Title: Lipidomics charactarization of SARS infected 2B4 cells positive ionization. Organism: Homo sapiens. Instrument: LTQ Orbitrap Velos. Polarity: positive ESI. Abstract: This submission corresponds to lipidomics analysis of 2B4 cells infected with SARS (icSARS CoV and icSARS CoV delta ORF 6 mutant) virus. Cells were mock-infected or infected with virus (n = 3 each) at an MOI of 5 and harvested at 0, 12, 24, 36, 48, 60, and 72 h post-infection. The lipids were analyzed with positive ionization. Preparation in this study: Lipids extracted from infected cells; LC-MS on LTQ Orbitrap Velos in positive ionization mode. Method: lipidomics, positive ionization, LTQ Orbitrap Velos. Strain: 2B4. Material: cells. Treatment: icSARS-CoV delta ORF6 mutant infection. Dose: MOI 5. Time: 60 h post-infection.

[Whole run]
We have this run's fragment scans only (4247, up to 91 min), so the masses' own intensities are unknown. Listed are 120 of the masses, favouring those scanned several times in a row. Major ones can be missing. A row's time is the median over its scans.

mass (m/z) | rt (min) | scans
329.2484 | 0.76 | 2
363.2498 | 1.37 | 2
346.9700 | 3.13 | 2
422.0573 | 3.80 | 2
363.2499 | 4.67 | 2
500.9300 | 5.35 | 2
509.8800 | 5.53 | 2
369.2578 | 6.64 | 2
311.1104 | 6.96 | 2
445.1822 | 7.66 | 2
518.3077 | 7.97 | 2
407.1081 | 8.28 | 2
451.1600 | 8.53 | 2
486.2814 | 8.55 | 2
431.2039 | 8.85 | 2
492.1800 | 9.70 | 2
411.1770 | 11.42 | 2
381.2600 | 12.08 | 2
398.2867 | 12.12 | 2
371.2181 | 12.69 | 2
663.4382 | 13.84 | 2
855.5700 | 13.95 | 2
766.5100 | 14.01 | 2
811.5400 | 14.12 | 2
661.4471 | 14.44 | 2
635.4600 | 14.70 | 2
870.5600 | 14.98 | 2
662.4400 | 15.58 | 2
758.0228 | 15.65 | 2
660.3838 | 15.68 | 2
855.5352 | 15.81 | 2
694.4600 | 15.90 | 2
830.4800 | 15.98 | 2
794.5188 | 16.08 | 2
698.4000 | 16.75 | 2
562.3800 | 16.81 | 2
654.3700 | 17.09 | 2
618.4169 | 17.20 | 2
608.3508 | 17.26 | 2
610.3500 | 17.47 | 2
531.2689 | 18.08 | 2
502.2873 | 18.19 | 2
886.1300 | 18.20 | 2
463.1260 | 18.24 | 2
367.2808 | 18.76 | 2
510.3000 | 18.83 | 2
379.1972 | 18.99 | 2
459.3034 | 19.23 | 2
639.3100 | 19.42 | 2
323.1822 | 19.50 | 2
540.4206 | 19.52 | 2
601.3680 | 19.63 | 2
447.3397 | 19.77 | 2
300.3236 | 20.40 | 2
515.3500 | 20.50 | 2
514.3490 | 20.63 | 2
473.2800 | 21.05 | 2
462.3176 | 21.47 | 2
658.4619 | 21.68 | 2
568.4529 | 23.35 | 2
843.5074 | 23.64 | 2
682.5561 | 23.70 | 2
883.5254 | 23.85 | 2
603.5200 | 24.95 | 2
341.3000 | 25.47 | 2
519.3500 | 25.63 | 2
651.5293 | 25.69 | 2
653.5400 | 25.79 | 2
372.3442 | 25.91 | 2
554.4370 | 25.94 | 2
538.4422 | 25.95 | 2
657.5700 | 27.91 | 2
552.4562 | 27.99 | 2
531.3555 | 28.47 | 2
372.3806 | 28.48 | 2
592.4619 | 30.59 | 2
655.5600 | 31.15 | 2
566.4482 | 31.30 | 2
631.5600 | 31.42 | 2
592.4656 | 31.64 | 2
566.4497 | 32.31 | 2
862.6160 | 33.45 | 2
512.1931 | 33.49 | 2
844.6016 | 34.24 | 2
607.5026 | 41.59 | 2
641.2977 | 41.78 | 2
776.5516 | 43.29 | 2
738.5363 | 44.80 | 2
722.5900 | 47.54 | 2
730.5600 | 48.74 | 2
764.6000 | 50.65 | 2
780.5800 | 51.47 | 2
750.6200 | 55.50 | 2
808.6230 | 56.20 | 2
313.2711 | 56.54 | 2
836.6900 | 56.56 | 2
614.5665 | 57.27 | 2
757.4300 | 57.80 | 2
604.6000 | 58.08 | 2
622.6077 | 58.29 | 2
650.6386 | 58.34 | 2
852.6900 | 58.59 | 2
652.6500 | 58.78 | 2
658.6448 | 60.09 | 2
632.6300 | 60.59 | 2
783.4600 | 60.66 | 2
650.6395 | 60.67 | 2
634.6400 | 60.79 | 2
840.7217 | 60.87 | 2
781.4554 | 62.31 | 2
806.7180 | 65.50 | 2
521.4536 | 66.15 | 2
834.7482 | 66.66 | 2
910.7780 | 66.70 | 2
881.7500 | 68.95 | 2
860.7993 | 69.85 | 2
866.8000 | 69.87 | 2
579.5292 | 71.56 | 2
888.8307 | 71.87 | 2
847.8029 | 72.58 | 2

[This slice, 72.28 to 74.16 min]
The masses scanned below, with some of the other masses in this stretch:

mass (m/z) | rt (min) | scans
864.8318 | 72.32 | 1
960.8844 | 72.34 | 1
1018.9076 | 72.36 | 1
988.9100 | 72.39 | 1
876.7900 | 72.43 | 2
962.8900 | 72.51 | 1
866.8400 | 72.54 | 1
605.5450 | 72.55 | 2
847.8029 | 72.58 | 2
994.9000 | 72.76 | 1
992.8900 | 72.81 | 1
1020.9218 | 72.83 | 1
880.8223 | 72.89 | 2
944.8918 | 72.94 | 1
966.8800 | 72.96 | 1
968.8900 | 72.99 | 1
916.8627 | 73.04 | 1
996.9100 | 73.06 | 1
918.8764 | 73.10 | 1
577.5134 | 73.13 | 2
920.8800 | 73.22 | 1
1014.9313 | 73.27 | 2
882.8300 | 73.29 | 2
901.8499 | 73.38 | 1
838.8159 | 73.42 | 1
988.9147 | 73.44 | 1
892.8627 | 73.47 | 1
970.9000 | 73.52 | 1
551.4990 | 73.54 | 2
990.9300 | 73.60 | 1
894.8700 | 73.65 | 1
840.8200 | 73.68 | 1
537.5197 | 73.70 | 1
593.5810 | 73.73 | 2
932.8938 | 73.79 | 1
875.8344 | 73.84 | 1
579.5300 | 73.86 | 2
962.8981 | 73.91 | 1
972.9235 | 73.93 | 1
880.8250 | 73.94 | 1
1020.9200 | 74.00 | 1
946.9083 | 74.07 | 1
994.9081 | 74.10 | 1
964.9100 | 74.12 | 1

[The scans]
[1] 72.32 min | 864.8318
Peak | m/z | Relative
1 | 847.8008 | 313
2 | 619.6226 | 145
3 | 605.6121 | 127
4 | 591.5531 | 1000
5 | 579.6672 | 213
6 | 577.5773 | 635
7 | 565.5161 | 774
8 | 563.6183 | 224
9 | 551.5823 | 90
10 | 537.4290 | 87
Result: Tentative composition C55H110NO5+.
Fragment ions: 565.5161: C36H69O4+

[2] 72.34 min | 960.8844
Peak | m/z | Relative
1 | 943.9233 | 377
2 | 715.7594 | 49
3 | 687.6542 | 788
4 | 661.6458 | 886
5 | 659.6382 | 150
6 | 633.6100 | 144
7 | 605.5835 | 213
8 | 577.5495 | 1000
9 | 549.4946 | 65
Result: C61H118NO6+; most likely C61H114O6 as [M+NH4]+. No structure assigned. A better scan would help confirm this.
Fragment ions: 577.5495: C38H73O3+; 605.5835: C40H77O3+; 661.6458: C44H85O3+

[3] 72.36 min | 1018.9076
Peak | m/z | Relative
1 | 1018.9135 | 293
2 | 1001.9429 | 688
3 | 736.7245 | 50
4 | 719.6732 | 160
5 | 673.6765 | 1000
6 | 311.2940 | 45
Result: Tentative composition C67H120NO5+. Another ion of the same compound would help confirm this.

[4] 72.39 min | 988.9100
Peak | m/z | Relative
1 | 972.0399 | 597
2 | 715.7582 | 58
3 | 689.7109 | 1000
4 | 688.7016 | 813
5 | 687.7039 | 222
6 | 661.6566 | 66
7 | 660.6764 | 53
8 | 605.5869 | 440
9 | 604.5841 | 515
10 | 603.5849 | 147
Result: Ion formula C63H120NO6+; adduct and structure open. What was isolated is the M+2 isotope of that ion.

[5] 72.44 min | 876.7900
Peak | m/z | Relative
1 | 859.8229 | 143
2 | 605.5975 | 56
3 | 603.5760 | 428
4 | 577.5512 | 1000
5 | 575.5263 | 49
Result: C55H106NO6+; most likely C55H102O6 as [M+NH4]+. No structure assigned. A better scan would help confirm this.
Fragment ions: 577.5512: C38H73O3+

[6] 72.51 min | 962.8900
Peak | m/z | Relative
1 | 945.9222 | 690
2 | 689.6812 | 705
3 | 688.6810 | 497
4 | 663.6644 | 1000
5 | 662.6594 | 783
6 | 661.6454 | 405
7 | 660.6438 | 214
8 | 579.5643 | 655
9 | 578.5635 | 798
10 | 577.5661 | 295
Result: Tentative composition C61H118NO6+. What was isolated is the M+2 isotope of that ion.

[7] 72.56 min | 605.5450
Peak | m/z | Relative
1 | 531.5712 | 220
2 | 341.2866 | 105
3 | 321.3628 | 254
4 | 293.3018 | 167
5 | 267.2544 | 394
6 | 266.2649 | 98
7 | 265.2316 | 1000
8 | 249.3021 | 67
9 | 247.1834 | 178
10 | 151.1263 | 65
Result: Ion formula C39H73O4+; adduct and structure open. A better scan would help confirm this.

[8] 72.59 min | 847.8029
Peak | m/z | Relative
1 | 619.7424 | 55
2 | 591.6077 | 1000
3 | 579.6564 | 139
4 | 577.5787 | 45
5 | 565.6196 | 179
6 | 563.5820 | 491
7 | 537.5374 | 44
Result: Tentative composition C55H107O5+. A better scan would help confirm this.

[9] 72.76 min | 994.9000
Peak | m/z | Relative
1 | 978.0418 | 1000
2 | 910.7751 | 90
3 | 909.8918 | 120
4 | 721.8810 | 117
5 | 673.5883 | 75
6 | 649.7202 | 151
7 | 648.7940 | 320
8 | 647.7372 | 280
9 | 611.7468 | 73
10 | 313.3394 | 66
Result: Tentative composition C65H118NO5+. What was isolated is the M+2 isotope of that ion.

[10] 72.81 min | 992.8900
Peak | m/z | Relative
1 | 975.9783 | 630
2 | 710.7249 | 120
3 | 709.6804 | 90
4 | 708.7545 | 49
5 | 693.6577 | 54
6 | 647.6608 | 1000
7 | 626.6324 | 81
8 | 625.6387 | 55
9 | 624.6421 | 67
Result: Tentative composition C65H118NO5+. A better scan would help confirm this.

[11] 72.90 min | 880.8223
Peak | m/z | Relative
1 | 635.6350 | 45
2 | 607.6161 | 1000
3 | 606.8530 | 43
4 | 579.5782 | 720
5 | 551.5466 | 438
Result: Tentative composition C55H110NO6+.

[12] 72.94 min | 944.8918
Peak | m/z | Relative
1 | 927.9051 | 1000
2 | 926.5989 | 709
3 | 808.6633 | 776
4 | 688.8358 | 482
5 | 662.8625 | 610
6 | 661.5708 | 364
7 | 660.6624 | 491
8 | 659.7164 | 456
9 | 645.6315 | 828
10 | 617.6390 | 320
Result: Tentative composition C61H118NO5+. A better scan would help confirm this.

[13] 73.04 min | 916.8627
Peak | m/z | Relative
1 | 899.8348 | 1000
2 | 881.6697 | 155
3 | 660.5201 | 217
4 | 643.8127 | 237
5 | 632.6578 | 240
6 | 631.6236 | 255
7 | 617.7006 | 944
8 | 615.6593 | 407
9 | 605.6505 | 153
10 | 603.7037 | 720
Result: Tentative composition C59H114NO5+.

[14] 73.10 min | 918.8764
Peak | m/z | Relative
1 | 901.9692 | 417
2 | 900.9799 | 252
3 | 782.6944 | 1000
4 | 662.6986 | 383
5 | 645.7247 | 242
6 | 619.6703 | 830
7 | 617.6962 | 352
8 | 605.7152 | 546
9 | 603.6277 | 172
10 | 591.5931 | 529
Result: Tentative composition C59H116NO5+. A better scan would help confirm this.

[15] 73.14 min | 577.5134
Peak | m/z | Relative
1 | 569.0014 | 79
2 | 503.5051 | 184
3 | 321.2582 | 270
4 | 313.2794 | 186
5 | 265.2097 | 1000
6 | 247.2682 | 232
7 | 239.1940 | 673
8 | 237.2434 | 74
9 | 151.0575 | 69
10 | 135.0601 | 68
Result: Tentative composition C37H69O4+. A better scan would help confirm this.

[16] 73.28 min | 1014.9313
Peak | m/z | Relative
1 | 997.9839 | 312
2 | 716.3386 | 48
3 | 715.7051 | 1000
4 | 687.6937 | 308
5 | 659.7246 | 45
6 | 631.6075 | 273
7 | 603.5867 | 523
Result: Tentative composition C65H124NO6+. A better scan would help confirm this.

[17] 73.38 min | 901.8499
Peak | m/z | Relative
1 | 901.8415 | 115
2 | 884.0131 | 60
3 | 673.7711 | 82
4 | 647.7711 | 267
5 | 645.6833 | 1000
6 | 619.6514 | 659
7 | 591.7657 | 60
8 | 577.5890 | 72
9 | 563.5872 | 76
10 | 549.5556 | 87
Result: Tentative composition C59H113O5+.
Fragment ions: 549.5556: C37H73O2+; 577.5890: C39H77O2+; 645.6833: C45H89O+; 901.8415: C59H113O5+ precursor

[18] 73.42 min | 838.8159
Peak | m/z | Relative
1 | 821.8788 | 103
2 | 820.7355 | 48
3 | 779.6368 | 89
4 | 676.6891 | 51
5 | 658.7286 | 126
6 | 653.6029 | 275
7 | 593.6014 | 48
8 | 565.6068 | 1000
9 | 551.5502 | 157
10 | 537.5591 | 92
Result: Ion formula C53H108NO5+; adduct and structure open. A better scan would help confirm this. Much of the strong signal is not assigned to this ion.

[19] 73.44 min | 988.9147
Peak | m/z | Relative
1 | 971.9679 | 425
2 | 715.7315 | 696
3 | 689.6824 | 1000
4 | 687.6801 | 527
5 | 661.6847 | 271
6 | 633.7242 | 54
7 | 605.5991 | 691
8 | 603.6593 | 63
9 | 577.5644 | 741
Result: Tentative composition C63H122NO6+.

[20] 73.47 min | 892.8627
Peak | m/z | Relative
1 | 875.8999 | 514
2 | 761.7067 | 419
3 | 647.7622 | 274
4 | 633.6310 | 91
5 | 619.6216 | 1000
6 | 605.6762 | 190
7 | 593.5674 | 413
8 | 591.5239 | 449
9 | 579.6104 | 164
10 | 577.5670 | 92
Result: Tentative composition C57H114NO5+.

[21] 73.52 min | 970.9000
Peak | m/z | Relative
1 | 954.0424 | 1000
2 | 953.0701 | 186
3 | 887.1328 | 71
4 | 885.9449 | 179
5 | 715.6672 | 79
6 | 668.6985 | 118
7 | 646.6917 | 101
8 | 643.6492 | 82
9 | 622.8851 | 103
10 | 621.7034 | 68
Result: Tentative composition C63H118NO5+. What was isolated is the M+2 isotope of that ion.

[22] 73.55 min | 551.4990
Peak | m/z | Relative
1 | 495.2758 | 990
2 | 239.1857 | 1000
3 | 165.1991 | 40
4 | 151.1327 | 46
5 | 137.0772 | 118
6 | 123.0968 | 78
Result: Ion formula C35H67O4+; adduct and structure open. A better scan would help confirm this.

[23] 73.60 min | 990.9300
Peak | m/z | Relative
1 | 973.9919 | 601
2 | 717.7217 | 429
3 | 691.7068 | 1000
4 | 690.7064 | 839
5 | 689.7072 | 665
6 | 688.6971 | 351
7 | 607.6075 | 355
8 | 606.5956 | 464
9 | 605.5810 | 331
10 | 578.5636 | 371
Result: Tentative composition C63H124NO6+. A better scan would help confirm this.

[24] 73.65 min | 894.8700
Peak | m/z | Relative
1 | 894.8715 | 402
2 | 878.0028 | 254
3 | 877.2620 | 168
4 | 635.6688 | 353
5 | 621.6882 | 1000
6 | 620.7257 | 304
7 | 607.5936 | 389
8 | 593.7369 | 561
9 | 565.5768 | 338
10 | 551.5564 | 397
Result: Tentative composition C57H114NO5+. What was isolated is the M+2 isotope of that ion.

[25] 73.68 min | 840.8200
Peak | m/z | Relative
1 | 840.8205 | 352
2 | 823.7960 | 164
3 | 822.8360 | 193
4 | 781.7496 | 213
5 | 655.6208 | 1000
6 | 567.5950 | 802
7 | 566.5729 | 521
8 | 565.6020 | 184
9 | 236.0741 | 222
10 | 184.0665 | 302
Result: Precursor loses NH3 to 823.7960, C3H9N to 781.7496. Formula: undetermined. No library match.

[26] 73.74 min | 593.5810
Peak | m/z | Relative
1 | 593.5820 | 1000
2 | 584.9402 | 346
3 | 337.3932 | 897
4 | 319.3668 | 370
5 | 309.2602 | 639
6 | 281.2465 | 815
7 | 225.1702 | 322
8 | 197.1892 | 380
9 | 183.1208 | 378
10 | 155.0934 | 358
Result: Tentative composition C39H77O3+. A better scan would help confirm this. Much of the strong signal is not assigned to this ion.

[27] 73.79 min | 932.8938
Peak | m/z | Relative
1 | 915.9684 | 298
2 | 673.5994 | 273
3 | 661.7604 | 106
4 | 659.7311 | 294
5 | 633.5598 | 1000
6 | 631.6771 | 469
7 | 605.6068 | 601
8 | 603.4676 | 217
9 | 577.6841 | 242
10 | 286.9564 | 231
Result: Tentative composition C60H118NO5+. A better scan would help confirm this. Much of the strong signal is not assigned to this ion.

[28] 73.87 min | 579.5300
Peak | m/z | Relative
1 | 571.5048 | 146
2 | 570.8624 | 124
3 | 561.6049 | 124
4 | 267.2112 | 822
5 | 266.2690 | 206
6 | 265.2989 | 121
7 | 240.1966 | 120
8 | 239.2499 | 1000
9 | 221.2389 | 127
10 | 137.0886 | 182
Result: Ion formula C37H71O4+; adduct and structure open. A better scan would help confirm this.

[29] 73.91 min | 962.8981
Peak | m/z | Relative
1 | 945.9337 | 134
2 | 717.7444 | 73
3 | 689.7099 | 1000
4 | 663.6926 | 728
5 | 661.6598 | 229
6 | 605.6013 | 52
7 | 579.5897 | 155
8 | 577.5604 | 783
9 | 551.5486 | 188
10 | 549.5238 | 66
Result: Tentative composition C61H120NO6+. A better scan would help confirm this.

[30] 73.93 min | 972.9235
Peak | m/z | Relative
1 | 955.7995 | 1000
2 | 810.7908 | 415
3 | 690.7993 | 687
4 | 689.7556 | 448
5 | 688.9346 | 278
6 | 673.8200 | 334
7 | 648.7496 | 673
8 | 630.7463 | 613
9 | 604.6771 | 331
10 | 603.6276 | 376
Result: Ion formula C63H122NO5+; adduct and structure open. A better scan would help confirm this.

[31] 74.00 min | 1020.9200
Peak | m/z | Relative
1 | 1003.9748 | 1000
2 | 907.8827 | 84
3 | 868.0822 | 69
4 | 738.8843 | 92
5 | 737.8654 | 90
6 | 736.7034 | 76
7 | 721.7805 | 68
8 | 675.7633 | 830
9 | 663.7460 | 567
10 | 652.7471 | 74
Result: Tentative composition C67H122NO5+. Another ion of the same compound would help confirm this.

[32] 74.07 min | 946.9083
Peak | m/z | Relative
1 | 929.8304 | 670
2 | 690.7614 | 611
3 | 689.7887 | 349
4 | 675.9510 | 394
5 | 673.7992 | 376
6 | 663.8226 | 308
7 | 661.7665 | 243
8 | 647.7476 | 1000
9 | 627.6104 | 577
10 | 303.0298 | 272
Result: Tentative composition C61H120NO5+. A better scan would help confirm this.

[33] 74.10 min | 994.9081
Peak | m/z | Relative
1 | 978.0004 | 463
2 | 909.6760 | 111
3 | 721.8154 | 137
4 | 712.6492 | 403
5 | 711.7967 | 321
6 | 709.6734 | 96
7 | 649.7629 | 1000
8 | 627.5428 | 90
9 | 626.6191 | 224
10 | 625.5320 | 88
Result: Tentative composition C63H121NNaO5+. Another ion of the same compound would help confirm this.

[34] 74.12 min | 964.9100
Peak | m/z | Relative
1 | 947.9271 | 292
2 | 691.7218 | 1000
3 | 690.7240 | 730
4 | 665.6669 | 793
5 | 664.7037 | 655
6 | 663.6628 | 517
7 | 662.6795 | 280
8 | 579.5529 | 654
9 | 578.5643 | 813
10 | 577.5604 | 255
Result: Tentative composition C61H120NO6+. What was isolated is the M+2 isotope of that ion.

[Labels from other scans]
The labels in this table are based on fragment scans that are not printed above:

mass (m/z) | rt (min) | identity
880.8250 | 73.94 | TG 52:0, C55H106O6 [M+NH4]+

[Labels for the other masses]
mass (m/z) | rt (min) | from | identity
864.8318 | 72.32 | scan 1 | tentatively C55H110NO5+
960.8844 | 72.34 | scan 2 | probably C61H114O6 [M+NH4]+
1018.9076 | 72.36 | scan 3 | tentatively C67H120NO5+
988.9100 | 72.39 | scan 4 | perhaps an isotope peak of C63H120NO6+
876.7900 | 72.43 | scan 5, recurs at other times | probably C55H102O6 [M+NH4]+ (perhaps background, or a peak's tail)
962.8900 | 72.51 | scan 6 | perhaps an isotope peak of C61H118NO6+
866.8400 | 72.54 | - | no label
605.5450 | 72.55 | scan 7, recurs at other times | probably C39H73O4+ (perhaps background, or a peak's tail)
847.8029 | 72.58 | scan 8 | tentatively C55H107O5+
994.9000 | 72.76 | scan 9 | perhaps an isotope peak of C65H118NO5+
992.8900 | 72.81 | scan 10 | tentatively C65H118NO5+
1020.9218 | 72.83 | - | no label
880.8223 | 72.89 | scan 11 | tentatively C55H110NO6+
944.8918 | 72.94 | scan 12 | tentatively C61H118NO5+
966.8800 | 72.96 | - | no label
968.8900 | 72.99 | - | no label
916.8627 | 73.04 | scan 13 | tentatively C59H114NO5+
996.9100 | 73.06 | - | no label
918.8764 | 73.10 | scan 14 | tentatively C59H116NO5+
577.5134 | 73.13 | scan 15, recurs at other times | tentatively C37H69O4+ (perhaps background, or a peak's tail)
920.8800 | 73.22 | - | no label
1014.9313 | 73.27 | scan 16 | tentatively C65H124NO6+
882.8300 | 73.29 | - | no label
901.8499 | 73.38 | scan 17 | tentatively C59H113O5+
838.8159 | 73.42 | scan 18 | probably C53H108NO5+ (the spectrum may be mixed)
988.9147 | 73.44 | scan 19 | tentatively C63H122NO6+
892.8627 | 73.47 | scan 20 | tentatively C57H114NO5+
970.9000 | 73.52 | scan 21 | perhaps an isotope peak of C63H118NO5+
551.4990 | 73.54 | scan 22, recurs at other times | probably C35H67O4+ (perhaps background, or a peak's tail)
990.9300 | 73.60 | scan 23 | tentatively C63H124NO6+
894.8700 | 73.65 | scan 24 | perhaps an isotope peak of C57H114NO5+
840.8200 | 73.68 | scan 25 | no label
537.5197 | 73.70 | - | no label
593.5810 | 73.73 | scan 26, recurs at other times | tentatively C39H77O3+ (the spectrum may be mixed) (perhaps background, or a peak's tail)
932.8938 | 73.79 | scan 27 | tentatively C60H118NO5+ (the spectrum may be mixed)
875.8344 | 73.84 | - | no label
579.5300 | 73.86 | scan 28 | probably C37H71O4+
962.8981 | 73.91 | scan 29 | tentatively C61H120NO6+
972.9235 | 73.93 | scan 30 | probably C63H122NO5+
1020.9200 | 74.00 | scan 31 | tentatively C67H122NO5+
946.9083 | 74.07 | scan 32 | tentatively C61H120NO5+
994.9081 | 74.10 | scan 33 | tentatively C63H121NNaO5+
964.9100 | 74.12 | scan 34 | perhaps an isotope peak of C61H120NO6+